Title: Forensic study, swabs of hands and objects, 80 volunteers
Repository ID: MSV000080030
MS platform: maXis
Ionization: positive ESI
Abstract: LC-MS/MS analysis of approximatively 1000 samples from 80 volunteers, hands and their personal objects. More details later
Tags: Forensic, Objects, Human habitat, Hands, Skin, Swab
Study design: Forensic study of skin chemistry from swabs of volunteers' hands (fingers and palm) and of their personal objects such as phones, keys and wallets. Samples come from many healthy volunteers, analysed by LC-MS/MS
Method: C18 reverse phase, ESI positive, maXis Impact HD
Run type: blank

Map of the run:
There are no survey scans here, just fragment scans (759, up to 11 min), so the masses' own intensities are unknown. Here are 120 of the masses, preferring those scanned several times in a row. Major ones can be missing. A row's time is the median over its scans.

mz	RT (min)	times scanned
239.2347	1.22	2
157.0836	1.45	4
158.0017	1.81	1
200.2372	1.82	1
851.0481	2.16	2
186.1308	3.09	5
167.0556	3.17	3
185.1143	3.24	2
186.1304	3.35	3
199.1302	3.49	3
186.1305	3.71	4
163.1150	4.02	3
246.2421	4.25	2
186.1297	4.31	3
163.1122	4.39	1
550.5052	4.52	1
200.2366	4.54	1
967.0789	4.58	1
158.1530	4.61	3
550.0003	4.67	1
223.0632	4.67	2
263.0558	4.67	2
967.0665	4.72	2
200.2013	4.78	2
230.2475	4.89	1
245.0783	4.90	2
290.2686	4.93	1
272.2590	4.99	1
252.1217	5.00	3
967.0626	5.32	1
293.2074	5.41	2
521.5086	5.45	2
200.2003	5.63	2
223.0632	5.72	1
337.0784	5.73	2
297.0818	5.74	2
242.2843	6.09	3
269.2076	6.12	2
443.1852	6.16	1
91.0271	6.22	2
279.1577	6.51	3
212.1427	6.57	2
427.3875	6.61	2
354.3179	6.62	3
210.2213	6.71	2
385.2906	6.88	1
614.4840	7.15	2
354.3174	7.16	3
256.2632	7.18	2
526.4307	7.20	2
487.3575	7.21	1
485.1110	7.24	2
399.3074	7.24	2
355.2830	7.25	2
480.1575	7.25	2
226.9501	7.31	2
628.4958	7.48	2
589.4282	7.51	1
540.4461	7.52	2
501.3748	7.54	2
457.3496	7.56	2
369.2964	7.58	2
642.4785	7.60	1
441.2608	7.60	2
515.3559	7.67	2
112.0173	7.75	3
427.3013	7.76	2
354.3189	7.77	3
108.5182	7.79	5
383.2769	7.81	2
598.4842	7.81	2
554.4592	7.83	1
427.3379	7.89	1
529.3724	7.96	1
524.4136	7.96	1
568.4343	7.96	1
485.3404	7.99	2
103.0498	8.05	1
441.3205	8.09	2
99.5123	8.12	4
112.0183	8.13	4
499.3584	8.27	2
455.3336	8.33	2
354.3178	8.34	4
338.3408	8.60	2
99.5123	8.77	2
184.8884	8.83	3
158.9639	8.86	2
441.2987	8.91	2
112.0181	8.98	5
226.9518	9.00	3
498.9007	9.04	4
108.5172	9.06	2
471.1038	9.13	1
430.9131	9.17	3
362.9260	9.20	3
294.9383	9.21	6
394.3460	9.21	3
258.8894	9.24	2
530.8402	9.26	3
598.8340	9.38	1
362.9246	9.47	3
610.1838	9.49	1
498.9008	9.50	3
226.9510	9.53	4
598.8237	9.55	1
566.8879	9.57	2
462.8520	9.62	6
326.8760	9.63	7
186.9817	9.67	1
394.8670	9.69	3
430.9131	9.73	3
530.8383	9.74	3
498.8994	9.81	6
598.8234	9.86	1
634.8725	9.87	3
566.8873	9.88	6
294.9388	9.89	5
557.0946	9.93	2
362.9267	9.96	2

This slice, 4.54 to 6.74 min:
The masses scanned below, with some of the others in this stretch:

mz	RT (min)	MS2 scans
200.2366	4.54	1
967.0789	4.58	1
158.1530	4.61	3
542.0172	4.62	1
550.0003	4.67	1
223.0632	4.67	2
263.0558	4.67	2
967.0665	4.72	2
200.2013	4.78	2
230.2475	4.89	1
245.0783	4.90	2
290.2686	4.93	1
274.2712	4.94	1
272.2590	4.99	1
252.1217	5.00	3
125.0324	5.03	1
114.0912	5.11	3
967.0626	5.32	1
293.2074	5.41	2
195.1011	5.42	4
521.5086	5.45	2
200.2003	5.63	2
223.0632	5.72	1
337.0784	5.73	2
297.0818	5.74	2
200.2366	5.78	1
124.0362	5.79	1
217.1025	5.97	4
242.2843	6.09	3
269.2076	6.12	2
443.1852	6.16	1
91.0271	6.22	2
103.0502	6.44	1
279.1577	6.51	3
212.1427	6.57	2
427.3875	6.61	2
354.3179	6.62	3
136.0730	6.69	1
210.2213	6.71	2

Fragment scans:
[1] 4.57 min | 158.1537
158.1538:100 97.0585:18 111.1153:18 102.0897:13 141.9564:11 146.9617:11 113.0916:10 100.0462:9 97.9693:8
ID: Ion formula probably C9H20NO+. A better scan would help confirm this.

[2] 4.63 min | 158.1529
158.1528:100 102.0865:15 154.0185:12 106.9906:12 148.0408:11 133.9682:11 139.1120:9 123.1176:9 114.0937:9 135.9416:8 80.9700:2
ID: Ion formula probably C9H20NO+. A better scan would help confirm this.

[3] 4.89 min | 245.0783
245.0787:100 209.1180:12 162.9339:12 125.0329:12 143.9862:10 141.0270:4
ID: Ion formula probably C12H14NaO4+. This ion alone may not settle the call.

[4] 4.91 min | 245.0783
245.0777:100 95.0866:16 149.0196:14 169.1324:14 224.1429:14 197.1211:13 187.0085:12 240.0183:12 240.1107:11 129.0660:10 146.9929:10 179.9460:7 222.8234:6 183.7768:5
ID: Ion formula probably C12H14NaO4+. This ion alone may not settle the call.

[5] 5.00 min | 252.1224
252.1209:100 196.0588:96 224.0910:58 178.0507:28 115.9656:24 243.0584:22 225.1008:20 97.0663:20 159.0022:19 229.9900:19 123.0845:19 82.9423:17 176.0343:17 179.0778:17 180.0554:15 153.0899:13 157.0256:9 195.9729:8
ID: [M+H]+ of C13H17NO4, probably CCOC(=O)c1cc(C(=O)OCC)c(C)nc1C.

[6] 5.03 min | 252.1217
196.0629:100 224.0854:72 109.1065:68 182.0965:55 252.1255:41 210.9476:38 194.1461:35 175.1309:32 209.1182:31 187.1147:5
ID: Ion formula probably C13H18NO4+. Some main peaks are unassigned, so the spectrum may be mixed.

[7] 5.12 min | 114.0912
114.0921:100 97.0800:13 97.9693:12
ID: Ion formula C6H12NO+; adduct and structure open. A better scan would help confirm this.

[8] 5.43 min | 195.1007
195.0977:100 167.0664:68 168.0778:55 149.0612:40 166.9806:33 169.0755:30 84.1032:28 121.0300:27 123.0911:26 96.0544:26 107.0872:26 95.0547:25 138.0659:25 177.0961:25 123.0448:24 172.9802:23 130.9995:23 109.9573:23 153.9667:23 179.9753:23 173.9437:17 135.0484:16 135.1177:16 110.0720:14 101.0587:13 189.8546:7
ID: No annotation.

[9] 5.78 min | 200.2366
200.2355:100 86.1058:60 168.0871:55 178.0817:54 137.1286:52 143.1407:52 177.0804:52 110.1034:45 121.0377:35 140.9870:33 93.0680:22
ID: Ion formula probably C13H30N+. Some main peaks are unassigned, so the spectrum may be mixed.

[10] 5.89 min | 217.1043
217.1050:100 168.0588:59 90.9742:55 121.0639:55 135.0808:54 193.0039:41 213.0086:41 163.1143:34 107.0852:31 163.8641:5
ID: Unassigned.

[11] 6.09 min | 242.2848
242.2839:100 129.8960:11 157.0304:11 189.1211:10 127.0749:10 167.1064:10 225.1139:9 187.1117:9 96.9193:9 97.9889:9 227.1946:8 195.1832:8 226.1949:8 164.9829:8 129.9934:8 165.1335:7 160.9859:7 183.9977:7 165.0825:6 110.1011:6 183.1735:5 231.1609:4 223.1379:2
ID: Ion formula probably C16H36N+. A better scan would help confirm this.

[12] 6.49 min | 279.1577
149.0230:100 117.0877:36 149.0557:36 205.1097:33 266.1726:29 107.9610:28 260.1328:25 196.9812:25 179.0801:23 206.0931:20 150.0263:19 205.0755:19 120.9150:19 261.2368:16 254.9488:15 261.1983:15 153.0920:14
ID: C16H23O4+; most likely C16H22O4 as [M+H]+. No structure assigned. Some main peaks are unassigned, so the spectrum may be mixed.

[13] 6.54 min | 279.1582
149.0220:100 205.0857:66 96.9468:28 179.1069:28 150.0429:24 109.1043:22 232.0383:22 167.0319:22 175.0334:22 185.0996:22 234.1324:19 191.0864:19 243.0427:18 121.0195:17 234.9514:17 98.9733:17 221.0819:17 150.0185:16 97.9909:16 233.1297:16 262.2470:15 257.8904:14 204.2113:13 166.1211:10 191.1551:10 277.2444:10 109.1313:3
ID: C16H23O4+; most likely C16H22O4 as [M+H]+. No structure assigned. Some main peaks are unassigned, so the spectrum may be mixed.

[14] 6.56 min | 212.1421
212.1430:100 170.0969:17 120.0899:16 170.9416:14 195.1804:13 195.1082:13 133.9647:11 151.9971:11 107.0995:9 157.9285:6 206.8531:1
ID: Ion formula probably C15H18N+.

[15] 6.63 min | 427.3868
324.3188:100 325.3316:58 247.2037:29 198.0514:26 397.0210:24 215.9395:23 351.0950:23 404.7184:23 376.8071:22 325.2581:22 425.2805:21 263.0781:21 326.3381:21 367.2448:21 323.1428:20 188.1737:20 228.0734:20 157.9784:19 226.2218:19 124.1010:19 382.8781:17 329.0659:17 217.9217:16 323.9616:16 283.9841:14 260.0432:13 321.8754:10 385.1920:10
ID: Ion formula C25H51N2O3+; adduct and structure open. A better scan would help confirm this. Some main peaks are unassigned, so the spectrum may be mixed.

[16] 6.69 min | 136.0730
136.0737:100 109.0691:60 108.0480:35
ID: Ion formula probably C6H11NNaO+. This ion alone may not settle the call.

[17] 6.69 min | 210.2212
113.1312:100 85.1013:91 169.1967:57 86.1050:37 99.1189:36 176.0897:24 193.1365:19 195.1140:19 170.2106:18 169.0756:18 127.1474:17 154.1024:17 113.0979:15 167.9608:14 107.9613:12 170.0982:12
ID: Ion formula C14H28N+; adduct and structure open.

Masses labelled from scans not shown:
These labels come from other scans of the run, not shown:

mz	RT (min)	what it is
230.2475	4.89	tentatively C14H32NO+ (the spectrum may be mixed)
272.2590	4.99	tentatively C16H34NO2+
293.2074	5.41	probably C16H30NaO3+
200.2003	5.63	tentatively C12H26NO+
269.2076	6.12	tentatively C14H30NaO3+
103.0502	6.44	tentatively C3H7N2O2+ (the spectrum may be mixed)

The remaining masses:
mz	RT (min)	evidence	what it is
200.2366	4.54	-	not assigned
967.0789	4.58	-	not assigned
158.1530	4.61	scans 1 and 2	tentatively C9H20NO+
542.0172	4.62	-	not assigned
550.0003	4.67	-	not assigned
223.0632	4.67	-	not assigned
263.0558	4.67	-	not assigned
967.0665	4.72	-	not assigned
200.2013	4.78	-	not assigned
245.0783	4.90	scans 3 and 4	tentatively C12H14NaO4+
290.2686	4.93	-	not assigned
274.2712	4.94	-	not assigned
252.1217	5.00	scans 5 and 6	likely CCOC(=O)c1cc(C(=O)OCC)c(C)nc1C, C13H17NO4 [M+H]+
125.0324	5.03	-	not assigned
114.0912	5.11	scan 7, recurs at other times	probably C6H12NO+ (perhaps background, or a peak's tail)
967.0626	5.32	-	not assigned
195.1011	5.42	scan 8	not assigned
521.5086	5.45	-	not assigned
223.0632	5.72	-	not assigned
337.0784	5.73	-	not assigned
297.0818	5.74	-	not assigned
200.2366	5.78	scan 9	tentatively C13H30N+ (the spectrum may be mixed)
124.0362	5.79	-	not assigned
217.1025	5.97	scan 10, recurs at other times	not assigned (perhaps background, or a peak's tail)
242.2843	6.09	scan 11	tentatively C16H36N+
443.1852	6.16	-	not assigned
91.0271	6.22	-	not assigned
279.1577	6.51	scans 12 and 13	probably C16H22O4 [M+H]+ (the spectrum may be mixed)
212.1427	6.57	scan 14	tentatively C15H18N+
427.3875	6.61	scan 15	probably C25H51N2O3+ (the spectrum may be mixed)
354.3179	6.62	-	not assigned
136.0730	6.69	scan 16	tentatively C6H11NNaO+
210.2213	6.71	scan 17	probably C14H28N+